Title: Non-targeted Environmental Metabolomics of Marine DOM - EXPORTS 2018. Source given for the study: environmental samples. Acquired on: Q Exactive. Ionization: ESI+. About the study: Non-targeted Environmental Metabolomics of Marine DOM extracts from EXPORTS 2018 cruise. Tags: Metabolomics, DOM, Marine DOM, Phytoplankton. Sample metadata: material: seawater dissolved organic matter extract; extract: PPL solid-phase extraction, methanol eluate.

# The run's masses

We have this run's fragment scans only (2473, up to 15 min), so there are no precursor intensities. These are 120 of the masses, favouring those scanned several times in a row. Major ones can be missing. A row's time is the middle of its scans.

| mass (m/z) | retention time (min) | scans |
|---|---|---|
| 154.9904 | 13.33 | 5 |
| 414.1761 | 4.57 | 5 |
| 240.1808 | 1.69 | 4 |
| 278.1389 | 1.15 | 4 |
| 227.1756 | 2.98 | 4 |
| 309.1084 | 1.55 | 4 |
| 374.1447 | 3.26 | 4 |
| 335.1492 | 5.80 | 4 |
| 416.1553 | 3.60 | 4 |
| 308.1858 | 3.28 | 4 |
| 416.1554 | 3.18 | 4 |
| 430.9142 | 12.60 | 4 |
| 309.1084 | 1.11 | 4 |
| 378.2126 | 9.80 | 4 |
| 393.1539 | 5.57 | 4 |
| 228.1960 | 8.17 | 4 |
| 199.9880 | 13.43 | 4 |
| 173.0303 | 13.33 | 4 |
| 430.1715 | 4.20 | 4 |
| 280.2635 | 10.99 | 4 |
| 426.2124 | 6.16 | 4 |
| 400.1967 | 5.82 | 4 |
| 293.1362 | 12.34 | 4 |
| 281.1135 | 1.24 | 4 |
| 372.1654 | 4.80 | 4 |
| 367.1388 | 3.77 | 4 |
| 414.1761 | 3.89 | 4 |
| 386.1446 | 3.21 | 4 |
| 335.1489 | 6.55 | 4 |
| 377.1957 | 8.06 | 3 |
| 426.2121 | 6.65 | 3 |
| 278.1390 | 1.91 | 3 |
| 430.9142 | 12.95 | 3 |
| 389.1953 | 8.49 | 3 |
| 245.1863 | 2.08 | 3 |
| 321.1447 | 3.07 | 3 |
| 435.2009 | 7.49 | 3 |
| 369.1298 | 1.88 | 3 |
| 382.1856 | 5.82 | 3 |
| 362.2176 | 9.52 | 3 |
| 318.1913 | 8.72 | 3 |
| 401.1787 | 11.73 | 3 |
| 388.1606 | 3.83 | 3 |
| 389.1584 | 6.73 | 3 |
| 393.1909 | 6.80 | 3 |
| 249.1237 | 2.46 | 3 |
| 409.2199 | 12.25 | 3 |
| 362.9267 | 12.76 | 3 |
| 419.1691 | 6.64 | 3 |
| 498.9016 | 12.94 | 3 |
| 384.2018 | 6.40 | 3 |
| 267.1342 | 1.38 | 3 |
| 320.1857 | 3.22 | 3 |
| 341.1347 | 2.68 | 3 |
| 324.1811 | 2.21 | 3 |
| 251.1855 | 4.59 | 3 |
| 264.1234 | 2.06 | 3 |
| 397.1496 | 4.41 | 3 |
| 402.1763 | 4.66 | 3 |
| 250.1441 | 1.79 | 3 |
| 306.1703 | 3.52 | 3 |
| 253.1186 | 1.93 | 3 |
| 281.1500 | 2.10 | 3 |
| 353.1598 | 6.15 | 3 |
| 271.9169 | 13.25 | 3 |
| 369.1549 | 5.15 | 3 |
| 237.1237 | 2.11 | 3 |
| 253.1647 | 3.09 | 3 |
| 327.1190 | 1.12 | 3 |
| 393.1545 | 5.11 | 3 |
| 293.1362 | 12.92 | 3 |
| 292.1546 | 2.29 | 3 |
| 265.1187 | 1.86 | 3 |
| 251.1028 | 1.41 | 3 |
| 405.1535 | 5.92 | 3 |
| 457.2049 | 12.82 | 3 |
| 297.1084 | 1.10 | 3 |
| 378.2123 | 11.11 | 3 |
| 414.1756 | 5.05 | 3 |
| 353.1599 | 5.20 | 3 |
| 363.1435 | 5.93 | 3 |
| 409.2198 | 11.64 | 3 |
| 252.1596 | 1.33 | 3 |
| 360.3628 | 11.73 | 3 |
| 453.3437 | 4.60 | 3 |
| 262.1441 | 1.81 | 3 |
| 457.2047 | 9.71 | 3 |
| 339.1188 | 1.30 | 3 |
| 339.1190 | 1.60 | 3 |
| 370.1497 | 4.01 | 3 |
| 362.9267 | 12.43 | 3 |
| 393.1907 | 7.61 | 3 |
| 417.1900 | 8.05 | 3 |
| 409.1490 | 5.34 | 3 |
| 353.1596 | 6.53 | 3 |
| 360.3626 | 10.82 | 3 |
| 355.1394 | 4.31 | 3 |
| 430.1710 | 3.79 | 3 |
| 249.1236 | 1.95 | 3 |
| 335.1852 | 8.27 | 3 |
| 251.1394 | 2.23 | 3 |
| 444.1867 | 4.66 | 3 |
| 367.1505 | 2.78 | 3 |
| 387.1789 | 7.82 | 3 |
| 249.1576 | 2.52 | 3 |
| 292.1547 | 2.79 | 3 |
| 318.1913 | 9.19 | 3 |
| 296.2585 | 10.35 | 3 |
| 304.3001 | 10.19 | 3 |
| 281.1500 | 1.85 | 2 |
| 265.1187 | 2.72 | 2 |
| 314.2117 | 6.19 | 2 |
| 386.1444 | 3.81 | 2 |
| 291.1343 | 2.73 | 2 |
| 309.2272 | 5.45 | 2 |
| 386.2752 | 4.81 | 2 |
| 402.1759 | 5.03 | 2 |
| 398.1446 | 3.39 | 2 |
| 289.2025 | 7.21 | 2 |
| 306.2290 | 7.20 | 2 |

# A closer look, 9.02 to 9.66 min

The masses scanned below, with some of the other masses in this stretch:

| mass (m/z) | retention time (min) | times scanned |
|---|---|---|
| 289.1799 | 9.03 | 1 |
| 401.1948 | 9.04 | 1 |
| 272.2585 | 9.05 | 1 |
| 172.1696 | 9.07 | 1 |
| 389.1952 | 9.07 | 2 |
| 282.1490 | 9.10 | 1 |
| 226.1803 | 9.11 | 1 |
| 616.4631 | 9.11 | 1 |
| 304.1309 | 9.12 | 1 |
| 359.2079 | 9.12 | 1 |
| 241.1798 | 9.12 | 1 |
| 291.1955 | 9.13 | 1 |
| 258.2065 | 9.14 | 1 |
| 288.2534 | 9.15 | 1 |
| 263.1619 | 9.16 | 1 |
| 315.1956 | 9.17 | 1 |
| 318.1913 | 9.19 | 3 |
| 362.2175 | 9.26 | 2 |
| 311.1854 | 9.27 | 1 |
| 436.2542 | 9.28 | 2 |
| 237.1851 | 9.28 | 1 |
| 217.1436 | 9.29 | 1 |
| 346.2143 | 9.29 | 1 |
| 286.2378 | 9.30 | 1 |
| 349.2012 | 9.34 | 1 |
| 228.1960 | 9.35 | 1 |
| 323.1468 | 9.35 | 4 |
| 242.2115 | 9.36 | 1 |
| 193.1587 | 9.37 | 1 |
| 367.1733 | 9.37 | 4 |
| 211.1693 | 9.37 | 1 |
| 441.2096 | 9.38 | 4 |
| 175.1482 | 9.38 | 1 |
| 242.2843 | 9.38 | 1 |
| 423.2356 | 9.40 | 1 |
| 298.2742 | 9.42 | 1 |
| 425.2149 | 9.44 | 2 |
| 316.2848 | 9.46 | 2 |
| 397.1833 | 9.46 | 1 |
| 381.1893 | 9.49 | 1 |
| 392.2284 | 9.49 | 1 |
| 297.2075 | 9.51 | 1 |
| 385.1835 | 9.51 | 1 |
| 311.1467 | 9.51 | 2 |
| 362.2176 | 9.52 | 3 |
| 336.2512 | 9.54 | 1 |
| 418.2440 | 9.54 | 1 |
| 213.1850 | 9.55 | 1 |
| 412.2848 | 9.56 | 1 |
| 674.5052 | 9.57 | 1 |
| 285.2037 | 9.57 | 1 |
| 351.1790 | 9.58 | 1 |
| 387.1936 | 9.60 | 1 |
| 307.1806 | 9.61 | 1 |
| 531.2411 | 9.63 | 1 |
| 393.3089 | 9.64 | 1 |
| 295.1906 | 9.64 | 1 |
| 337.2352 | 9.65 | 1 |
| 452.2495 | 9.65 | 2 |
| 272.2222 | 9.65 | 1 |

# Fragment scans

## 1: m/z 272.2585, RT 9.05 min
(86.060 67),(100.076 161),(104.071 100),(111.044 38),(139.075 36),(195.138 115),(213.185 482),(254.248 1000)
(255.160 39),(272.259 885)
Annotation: Composition C16H34NO2+; not identified further.
Fragment ions:
272.259: C16H34NO2+ precursor
254.248: C16H32NO+
213.185: C13H25O2+
104.071: C4H10NO2+
100.076: C5H10NO+
86.060: C4H8NO+

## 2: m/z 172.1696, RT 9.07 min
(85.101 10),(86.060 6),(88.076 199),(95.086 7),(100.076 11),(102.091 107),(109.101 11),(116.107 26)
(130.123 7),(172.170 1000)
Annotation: Ion C10H22NO+, likely [M+H]+ of C10H21NO; structure open.
Ranked candidates for C10H21NO [M+H]+:
Decanamide, CCCCCCCCCC(N)=O, p=0.20
none of these, p=0.80
Fragment ions:
172.170: C10H22NO+ precursor
116.107: C6H14NO+
109.101: C8H13+
102.091: C5H12NO+
100.076: C5H10NO+
88.076: C4H10NO+
85.101: C6H13+

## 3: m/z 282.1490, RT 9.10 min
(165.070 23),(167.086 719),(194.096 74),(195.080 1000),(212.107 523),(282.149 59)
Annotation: Ion C18H20NO2+, likely [M+H]+ of C18H19NO2; structure open.
Ranked candidates for C18H19NO2 [M+H]+:
CCCC(=O)NC(C(=O)c1ccccc1)c1ccccc1 (in silico), p=0.07
2-methyl-N-(2-oxo-1,2-diphenylethyl)propanamide, CC(C)C(=O)NC(C(=O)c1ccccc1)c1ccccc1, p=0.05
none of these, p=0.88
Fragment ions:
282.149: C18H20NO2+ precursor
212.107: C14H14NO+
195.080: C14H11O+
194.096: C14H12N+
167.086: C13H11+

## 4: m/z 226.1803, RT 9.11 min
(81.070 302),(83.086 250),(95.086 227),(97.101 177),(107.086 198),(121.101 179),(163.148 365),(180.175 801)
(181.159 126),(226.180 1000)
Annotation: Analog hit: Brassylic acid | O=C(O)CCCCCCCCCCCC(=O)O | [M+H-H2O]+ | delta -0.9840 | +HN -O. That gives C13H24NO2+. Likely change: O replaced by NH (such as acid to amide). The scaffold is a hypothesis.
Fragment ions:
226.180: C13H24NO2+ precursor
181.159: C12H21O+
180.175: C12H22N+
163.148: C12H19+
121.101: C9H13+
107.086: C8H11+
97.101: C7H13+
95.086: C7H11+
83.086: C6H11+
81.070: C6H9+

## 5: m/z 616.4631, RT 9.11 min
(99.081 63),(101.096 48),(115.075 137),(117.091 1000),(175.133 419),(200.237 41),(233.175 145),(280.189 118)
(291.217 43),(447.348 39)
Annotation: PPG (10), CC(O)COC(C)COC(C)COC(C)COC(C)COC(C)COC(C)COC(C)COC(C)COC(C)CO or a close isomer (C30H62O11, [M+NH4]+). Likely class: Organooxygen compounds.
Ranked candidates for C30H62O11 [M+NH4]+:
PPG (10), CC(O)COC(C)COC(C)COC(C)COC(C)COC(C)COC(C)COC(C)COC(C)COC(C)CO, p=0.47
CC(O)COC(C)COC(C)COC(C)COC(C)COCC(C)OCC(C)OCC(C)OCC(C)OCC(C)O, p=0.10
none of these, p=0.43
Fragment ions:
291.217: C15H31O5+
233.175: C12H25O4+
200.237: C13H30N+
175.133: C9H19O3+
117.091: C6H13O2+
115.075: C6H11O2+
101.096: C6H13O+
99.081: C6H11O+

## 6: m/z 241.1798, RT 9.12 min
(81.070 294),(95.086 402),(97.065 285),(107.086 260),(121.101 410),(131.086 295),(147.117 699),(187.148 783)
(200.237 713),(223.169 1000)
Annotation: Tentatively the lipid FA 14:2;O (C14H24O3, [M+H]+).
Fragment ions:
223.169: C14H23O2+
187.148: C14H19+
147.117: C11H15+
131.086: C10H11+
121.101: C9H13+
107.086: C8H11+
97.065: C6H9O+
95.086: C7H11+
81.070: C6H9+

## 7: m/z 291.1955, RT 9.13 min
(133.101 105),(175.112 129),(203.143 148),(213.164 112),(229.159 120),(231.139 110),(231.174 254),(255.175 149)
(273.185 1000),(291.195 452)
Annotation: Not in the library, but it fragments like androstanedione (CC12CCC3C(CCC4CC(=O)CCC43C)C1CCC2=O) offset by +1.9793 = +O -CH2. Formula C18H26O3, [M+H]+. The link is tentative.
Fragment ions:
291.195: C18H27O3+ precursor
273.185: C18H25O2+
255.175: C18H23O+
231.174: C16H23O+
231.139: C15H19O2+
229.159: C16H21O+
213.164: C16H21+
203.143: C14H19O+
175.112: C12H15O+
133.101: C10H13+

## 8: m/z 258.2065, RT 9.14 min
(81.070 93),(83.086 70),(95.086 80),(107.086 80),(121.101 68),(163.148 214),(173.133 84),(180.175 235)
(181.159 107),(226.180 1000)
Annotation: Appears at about the same time as scan 6, and the two masses fit one molecule, C14H24O3, as [M+H]+ there and [M+NH4]+ here. That would make the ion C14H28NO3+.
Fragment ions:
226.180: C13H24NO2+
181.159: C12H21O+
180.175: C12H22N+
173.133: C13H17+
163.148: C12H19+
121.101: C9H13+
107.086: C8H11+
95.086: C7H11+
83.086: C6H11+
81.070: C6H9+

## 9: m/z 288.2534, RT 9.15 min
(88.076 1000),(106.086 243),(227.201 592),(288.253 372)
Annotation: Lauryl diethanolamide, C16H33NO3, [M+H]+, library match (level 2). SMILES CCCCCCCCCCCC(=O)N(CCO)CCO Branching and double-bond position are not determined by this spectrum.
Fragment ions:
288.253: C16H34NO3+ precursor
227.201: C14H27O2+
106.086: C4H12NO2+
88.076: C4H10NO+

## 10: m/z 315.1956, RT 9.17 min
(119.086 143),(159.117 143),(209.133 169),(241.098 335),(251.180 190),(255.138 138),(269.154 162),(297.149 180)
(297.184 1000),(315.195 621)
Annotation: Composition C20H27O3+; not identified further.
Fragment ions:
315.195: C20H27O3+ precursor
297.184: C20H25O2+
269.154: C18H21O2+
255.138: C17H19O2+
251.180: C19H23+
209.133: C16H17+
159.117: C12H15+
119.086: C9H11+

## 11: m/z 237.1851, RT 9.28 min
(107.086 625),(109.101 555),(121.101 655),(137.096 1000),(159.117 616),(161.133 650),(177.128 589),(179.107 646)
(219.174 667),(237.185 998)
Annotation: Composition C15H25O2+; not identified further. Likely class: Prenol lipids.
Fragment ions:
237.185: C15H25O2+ precursor
219.174: C15H23O+
179.107: C11H15O2+
177.128: C12H17O+
161.133: C12H17+
159.117: C12H15+
137.096: C9H13O+
121.101: C9H13+
109.101: C8H13+
107.086: C8H11+

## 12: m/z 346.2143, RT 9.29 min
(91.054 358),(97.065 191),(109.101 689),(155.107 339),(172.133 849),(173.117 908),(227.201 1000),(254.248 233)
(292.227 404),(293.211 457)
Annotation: By mass alone: 173.117 C9H17O3+, 172.133 C9H18NO2+, 155.107 C9H15O2+, 109.101 C8H13+, 97.065 C6H9O+, 91.054 C7H7+. Possible markers: 91.054 (benzyl or tropylium). Candidate ion formulas, none certain: C17H33NO4P+, score 0.12.

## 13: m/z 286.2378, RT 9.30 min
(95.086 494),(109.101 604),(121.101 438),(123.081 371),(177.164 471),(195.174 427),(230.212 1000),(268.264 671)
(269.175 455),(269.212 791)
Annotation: Ion C16H32NO3+, likely [M+H]+ of C16H31NO3; structure open.
Fragment ions:
269.212: C16H29O3+
230.212: C13H28NO2+
195.174: C13H23O+
177.164: C13H21+
121.101: C9H13+
109.101: C8H13+
95.086: C7H11+

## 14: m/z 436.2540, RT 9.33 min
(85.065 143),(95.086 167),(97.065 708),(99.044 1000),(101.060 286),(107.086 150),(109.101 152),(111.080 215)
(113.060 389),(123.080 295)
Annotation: Ion C20H38NO9+, likely [M+NH4]+ of C20H34O9; structure open.
Fragment ions:
113.060: C6H9O2+
111.080: C7H11O+
109.101: C8H13+
107.086: C8H11+
101.060: C5H9O2+
99.044: C5H7O2+
97.065: C6H9O+
95.086: C7H11+
85.065: C5H9O+

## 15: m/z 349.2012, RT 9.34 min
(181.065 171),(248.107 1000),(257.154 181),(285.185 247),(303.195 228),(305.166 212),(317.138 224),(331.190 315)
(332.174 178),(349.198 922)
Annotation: Neutral losses: NH3 to 332.174, H2O to 331.190, CH2O2 to 303.195, CH2O2 + H2O to 285.185.

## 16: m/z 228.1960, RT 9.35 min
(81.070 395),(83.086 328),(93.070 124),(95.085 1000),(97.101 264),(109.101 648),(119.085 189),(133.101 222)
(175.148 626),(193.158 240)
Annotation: Composition C13H26NO2+; not identified further. Likely class: Fatty Acyls.
Fragment ions:
193.158: C13H21O+
175.148: C13H19+
133.101: C10H13+
119.085: C9H11+
109.101: C8H13+
97.101: C7H13+
95.085: C7H11+
93.070: C7H9+
83.086: C6H11+
81.070: C6H9+

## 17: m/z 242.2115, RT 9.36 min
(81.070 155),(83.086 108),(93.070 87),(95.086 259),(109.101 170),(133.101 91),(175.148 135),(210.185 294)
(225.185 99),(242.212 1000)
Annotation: Composition C14H28NO2+; not identified further.
Fragment ions:
242.212: C14H28NO2+ precursor
225.185: C14H25O2+
210.185: C13H24NO+
175.148: C13H19+
133.101: C10H13+
109.101: C8H13+
95.086: C7H11+
93.070: C7H9+
83.086: C6H11+
81.070: C6H9+

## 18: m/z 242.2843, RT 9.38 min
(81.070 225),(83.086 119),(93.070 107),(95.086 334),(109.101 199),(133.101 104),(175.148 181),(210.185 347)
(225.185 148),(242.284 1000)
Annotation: Ion formula probably C16H36N+.

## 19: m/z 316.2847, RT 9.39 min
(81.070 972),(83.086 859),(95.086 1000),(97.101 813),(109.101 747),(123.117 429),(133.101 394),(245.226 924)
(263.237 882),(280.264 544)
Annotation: Composition C18H38NO3+; not identified further.
Fragment ions:
280.264: C18H34NO+
263.237: C18H31O+
245.226: C18H29+
133.101: C10H13+
123.117: C9H15+
109.101: C8H13+
97.101: C7H13+
95.086: C7H11+
83.086: C6H11+
81.070: C6H9+

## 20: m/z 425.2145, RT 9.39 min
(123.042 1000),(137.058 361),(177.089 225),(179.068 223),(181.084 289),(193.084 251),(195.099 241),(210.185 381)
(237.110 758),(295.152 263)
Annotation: Ion C20H34NaO8+, likely [M+Na]+ of C20H34O8; structure open.
Fragment ions:
295.152: C14H24NaO5+
237.110: C11H18NaO4+
195.099: C9H16NaO3+
193.084: C9H14NaO3+
181.084: C8H14NaO3+
179.068: C8H12NaO3+
177.089: C9H14NaO2+
137.058: C6H10NaO2+
123.042: C5H8NaO2+

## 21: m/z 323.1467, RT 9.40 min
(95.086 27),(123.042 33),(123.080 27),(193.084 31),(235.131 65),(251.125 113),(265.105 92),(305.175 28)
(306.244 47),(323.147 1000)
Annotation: Ion C15H24NaO6+, likely [M+Na]+ of C15H24O6; structure open.
Fragment ions:
323.147: C15H24NaO6+ precursor
265.105: C12H18NaO5+
251.125: C12H20NaO4+
235.131: C12H20NaO3+
193.084: C9H14NaO3+
123.042: C5H8NaO2+
95.086: C7H11+

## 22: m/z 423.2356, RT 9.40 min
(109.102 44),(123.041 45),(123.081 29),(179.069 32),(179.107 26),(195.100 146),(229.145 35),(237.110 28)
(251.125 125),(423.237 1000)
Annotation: Ion C21H36NaO7+, likely [M+Na]+ of C21H36O7; structure open.
Fragment ions:
423.237: C21H36NaO7+ precursor
251.125: C12H20NaO4+
237.110: C11H18NaO4+
229.145: C12H21O4+
195.100: C9H16NaO3+
179.107: C11H15O2+
179.069: C10H11O3+
123.041: C5H8NaO2+
109.102: C8H13+

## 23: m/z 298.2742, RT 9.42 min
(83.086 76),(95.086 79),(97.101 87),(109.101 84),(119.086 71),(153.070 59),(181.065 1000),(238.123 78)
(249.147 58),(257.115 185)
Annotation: Ion formula probably C18H36NO2+. Much of the strong signal is not assigned to this ion.

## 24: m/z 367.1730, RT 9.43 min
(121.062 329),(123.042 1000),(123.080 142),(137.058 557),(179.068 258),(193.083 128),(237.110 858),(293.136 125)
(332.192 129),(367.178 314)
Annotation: Ion C17H28NaO7+, likely [M+Na]+ of C17H28O7; structure open.
Fragment ions:
293.136: C14H22NaO5+
237.110: C11H18NaO4+
193.083: C9H14NaO3+
179.068: C8H12NaO3+
137.058: C6H10NaO2+
123.042: C5H8NaO2+
121.062: C6H10NaO+

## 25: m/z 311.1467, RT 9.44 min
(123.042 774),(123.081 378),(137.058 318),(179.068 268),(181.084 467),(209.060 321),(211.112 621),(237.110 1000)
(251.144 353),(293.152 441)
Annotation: Ion C14H24NaO6+, likely [M+Na]+ of C14H24O6; structure open.
Fragment ions:
237.110: C11H18NaO4+
181.084: C8H14NaO3+
179.068: C8H12NaO3+
137.058: C6H10NaO2+
123.042: C5H8NaO2+

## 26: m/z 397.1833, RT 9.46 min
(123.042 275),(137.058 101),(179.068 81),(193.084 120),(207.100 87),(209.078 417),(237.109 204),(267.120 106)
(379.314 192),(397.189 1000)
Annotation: Candidate ion formulas, none certain: C18H30NaO8+, score 0.24.

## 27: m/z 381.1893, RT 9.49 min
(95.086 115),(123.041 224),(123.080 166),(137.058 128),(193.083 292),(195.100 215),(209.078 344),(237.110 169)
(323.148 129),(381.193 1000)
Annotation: By mass alone: 95.086 C7H11+.

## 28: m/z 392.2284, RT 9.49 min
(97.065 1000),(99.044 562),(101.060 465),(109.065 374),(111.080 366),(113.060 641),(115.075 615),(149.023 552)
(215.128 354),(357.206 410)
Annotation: Ion C18H34NO8+, likely [M+NH4]+ of C18H30O8; structure open. This scan alone may not settle the call.
Fragment ions:
215.128: C11H19O4+
149.023: C8H5O3+
115.075: C6H11O2+
113.060: C6H9O2+
111.080: C7H11O+
109.065: C7H9O+
101.060: C5H9O2+
99.044: C5H7O2+
97.065: C6H9O+

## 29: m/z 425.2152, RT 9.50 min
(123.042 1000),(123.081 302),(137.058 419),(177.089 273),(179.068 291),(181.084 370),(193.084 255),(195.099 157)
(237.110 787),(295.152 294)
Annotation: Ion C20H34NaO8+, likely [M+Na]+ of C20H34O8; structure open.
Fragment ions:
295.152: C14H24NaO5+
237.110: C11H18NaO4+
195.099: C9H16NaO3+
193.084: C9H14NaO3+
181.084: C8H14NaO3+
179.068: C8H12NaO3+
177.089: C9H14NaO2+
137.058: C6H10NaO2+
123.042: C5H8NaO2+

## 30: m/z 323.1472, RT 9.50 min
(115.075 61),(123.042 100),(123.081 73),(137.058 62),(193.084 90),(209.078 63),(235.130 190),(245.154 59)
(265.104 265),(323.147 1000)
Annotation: Ion C15H24NaO6+, likely [M+Na]+ of C15H24O6; structure open. This scan alone may not settle the call.
Fragment ions:
323.147: C15H24NaO6+ precursor
265.104: C12H18NaO5+
235.130: C12H20NaO3+
209.078: C9H14NaO4+
193.084: C9H14NaO3+
137.058: C6H10NaO2+
123.042: C5H8NaO2+
115.075: C6H11O2+

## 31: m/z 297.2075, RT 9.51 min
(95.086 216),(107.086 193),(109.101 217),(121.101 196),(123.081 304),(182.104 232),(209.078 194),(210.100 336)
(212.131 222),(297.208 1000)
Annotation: By mass alone: 121.101 C9H13+, 109.101 C8H13+, 107.086 C8H11+, 95.086 C7H11+.

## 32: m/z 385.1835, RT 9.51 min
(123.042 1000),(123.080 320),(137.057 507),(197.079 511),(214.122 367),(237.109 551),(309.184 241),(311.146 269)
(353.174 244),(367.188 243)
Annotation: Ion formula probably C17H30NaO8+.
Fragment ions:
237.109: C11H18NaO4+
197.079: C8H14NaO4+
137.057: C6H10NaO2+
123.042: C5H8NaO2+

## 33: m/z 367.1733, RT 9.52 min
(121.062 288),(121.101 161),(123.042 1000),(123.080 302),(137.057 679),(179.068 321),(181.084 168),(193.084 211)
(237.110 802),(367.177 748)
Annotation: By mass alone: 121.101 C9H13+.

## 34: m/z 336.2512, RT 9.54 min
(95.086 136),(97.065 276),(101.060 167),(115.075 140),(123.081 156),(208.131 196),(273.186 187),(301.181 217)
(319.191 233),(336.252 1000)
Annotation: Ion formula probably C18H35NNaO3+. This scan alone may not settle the call.
Ranked candidates for C18H35NO3 [M+Na]+:
N-palmitoylglycine, CCCCCCCCCCCCCCCC(=O)NCC(=O)O, p=0.17
none of these, p=0.83
Fragment ions:
336.252: C18H35NNaO3+ precursor
208.131: C10H19NNaO2+
115.075: C6H11O2+
101.060: C5H9O2+
97.065: C6H9O+
95.086: C7H11+

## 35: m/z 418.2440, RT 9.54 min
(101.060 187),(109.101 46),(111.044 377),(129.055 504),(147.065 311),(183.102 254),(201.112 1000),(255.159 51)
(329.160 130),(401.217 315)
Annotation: Composition C20H36NO8+; not identified further.
Fragment ions:
401.217: C20H33O8+
329.160: C16H25O7+
255.159: C14H23O4+
201.112: C10H17O4+
183.102: C10H15O3+
147.065: C6H11O4+
129.055: C6H9O3+
111.044: C6H7O2+
109.101: C8H13+
101.060: C5H9O2+

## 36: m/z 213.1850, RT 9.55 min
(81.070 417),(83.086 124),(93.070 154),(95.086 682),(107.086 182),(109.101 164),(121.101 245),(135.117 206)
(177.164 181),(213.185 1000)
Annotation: Ion C13H25O2+, likely [M+H]+ of C13H24O2; structure open.
Fragment ions:
213.185: C13H25O2+ precursor
177.164: C13H21+
135.117: C10H15+
109.101: C8H13+
107.086: C8H11+
95.086: C7H11+
93.070: C7H9+
83.086: C6H11+
81.070: C6H9+

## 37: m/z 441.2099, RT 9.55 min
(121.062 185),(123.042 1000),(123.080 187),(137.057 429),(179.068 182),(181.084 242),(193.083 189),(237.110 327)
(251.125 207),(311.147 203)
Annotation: Ion C20H34NaO9+, likely [M+Na]+ of C20H34O9; structure open.
Fragment ions:
311.147: C14H24NaO6+
251.125: C12H20NaO4+
237.110: C11H18NaO4+
193.083: C9H14NaO3+
181.084: C8H14NaO3+
179.068: C8H12NaO3+
137.057: C6H10NaO2+
123.042: C5H8NaO2+
121.062: C6H10NaO+

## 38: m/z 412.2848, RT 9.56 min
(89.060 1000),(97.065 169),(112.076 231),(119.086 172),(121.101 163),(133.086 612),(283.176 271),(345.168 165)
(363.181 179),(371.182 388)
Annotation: Ion formula probably C26H38NO3+.
Fragment ions:
121.101: C9H13+
119.086: C9H11+
112.076: C6H10NO+
97.065: C6H9O+

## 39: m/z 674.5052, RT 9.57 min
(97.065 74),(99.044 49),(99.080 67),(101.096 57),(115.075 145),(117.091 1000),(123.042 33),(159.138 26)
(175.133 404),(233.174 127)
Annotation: [M+NH4]+ of C33H68O12, probably PPG (11), CC(O)COC(C)COC(C)COC(C)COC(C)COC(C)COC(C)COC(C)COC(C)COC(C)COC(C)CO. Likely class: Organooxygen compounds.
Ranked candidates for C33H68O12 [M+NH4]+:
PPG (11), CC(O)COC(C)COC(C)COC(C)COC(C)COC(C)COC(C)COC(C)COC(C)COC(C)COC(C)CO, p=0.70
none of these, p=0.30
Fragment ions:
233.174: C12H25O4+
175.133: C9H19O3+
117.091: C6H13O2+
115.075: C6H11O2+
101.096: C6H13O+
99.080: C6H11O+
99.044: C5H7O2+
97.065: C6H9O+

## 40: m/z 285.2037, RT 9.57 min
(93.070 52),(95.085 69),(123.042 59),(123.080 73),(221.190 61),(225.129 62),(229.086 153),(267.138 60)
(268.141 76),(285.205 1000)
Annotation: Ion formula probably C14H30NaO4+. This ion alone may not settle the call.

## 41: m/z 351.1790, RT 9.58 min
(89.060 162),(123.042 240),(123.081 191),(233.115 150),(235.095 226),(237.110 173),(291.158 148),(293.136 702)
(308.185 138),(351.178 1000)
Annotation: Ion C17H28NaO6+, likely [M+Na]+ of C17H28O6; structure open. This scan alone may not settle the call.
Fragment ions:
351.178: C17H28NaO6+ precursor
293.136: C14H22NaO5+
291.158: C15H24NaO4+
237.110: C11H18NaO4+
235.095: C11H16NaO4+
233.115: C12H18NaO3+
123.042: C5H8NaO2+
89.060: C4H9O2+

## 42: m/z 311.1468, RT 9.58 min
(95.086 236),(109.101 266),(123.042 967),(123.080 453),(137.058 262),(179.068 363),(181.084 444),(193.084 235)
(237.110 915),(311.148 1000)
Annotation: Ion formula probably C14H24NaO6+.
Fragment ions:
311.148: C14H24NaO6+ precursor
237.110: C11H18NaO4+
193.084: C9H14NaO3+
181.084: C8H14NaO3+
179.068: C8H12NaO3+
137.058: C6H10NaO2+
123.042: C5H8NaO2+
109.101: C8H13+
95.086: C7H11+

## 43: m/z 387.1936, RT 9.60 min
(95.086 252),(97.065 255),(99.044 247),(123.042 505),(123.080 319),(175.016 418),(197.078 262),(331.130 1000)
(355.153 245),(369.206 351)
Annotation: Neutral losses: C4H8 to 331.130. By mass alone: 99.044 C5H7O2+, 97.065 C6H9O+, 95.086 C7H11+.

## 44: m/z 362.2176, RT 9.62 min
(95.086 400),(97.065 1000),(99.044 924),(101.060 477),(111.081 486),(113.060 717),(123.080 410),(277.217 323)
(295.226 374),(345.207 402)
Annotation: Ion C17H32NO7+, likely [M+NH4]+ of C17H28O7; structure open.
Fragment ions:
113.060: C6H9O2+
111.081: C7H11O+
101.060: C5H9O2+
99.044: C5H7O2+
97.065: C6H9O+
95.086: C7H11+

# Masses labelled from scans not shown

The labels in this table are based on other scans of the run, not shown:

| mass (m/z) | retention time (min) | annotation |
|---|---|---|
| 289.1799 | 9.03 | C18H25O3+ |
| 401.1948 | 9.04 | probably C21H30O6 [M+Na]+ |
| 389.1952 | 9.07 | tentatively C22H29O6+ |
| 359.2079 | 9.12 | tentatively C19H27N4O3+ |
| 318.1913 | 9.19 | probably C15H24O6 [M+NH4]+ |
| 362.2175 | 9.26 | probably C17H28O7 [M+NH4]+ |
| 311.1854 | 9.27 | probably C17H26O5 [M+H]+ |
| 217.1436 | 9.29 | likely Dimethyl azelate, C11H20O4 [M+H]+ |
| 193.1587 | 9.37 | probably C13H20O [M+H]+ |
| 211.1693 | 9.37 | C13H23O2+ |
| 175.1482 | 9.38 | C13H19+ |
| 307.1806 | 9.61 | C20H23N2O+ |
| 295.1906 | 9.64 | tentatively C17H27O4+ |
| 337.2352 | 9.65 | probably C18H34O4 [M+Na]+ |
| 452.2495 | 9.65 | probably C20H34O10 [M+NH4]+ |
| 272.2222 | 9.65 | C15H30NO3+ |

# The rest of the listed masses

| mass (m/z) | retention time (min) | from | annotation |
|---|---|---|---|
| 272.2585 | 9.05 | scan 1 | C16H34NO2+ |
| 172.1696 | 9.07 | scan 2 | probably C10H21NO [M+H]+ |
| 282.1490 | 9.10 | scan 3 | probably C18H19NO2 [M+H]+ |
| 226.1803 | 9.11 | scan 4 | C13H24NO2+ |
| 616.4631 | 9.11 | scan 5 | PPG (10) or an isomer, C30H62O11 [M+NH4]+, usually a lab contaminant |
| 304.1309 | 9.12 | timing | probably [M+Na]+ of the molecule that gives 282.1490 (C18H19NO2) |
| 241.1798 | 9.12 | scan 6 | tentatively FA 14:2;O, C14H24O3 [M+H]+ |
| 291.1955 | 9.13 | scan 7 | probably C18H26O3 [M+H]+ |
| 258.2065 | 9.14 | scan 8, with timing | probably [M+NH4]+ of the molecule that gives 241.1798 (tentatively FA 14:2;O) |
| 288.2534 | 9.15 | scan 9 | putatively Lauryl diethanolamide or an isomer, C16H33NO3 [M+H]+, usually a lab contaminant |
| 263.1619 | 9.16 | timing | probably [M+Na]+ of the molecule that gives 241.1798 (tentatively FA 14:2;O) |
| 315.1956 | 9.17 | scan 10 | C20H27O3+ |
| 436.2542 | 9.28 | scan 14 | probably C20H34O9 [M+NH4]+ |
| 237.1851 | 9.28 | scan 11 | C15H25O2+ |
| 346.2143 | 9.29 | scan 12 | unknown |
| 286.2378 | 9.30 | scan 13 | probably C16H31NO3 [M+H]+ |
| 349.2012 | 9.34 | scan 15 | unknown |
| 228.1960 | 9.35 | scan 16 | C13H26NO2+ |
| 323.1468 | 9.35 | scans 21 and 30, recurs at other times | probably C15H24O6 [M+Na]+ (perhaps background, or a peak's tail) |
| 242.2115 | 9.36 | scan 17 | C14H28NO2+ |
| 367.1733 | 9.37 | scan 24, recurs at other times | probably C17H28O7 [M+Na]+ (perhaps background, or a peak's tail) |
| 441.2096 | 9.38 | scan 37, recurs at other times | probably C20H34O9 [M+Na]+ (perhaps background, or a peak's tail) |
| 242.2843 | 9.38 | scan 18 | tentatively C16H36N+ |
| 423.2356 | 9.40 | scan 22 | probably C21H36O7 [M+Na]+ |
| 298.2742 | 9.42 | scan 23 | tentatively C18H36NO2+ (the spectrum may be mixed) |
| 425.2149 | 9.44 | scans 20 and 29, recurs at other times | probably C20H34O8 [M+Na]+ (perhaps background, or a peak's tail) |
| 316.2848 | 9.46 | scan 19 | C18H38NO3+ |
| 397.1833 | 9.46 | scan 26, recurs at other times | unknown (perhaps background, or a peak's tail) |
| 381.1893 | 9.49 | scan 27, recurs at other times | unknown (perhaps background, or a peak's tail) |
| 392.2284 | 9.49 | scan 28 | probably C18H30O8 [M+NH4]+ |
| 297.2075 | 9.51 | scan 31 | unknown |
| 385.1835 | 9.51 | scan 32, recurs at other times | tentatively C17H30NaO8+ (perhaps background, or a peak's tail) |
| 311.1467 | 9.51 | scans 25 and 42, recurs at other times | probably C14H24O6 [M+Na]+ (perhaps background, or a peak's tail) |
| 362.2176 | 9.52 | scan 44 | probably C17H28O7 [M+NH4]+ |
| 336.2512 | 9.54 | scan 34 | tentatively C18H35NNaO3+ |
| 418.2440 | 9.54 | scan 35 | C20H36NO8+ |
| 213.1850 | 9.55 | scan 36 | probably C13H24O2 [M+H]+ |
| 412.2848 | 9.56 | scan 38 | tentatively C26H38NO3+ |
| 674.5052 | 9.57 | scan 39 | likely PPG (11), C33H68O12 [M+NH4]+, usually a lab contaminant |
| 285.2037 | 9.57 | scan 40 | tentatively C14H30NaO4+ |
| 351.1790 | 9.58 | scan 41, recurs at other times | probably C17H28O6 [M+Na]+ (perhaps background, or a peak's tail) |
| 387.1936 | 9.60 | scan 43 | unknown |
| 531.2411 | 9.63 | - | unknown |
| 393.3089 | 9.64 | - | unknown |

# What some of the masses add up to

- At 9.10 min, 2 masses probably come from one molecule, C18H19NO2: 282.1490 [M+H]+ and 304.1309 [M+Na]+.
- At 9.12 min, 3 masses probably come from one molecule, tentatively FA 14:2;O (C14H24O3): 241.1798 [M+H]+, 263.1619 [M+Na]+ and 258.2065 [M+NH4]+.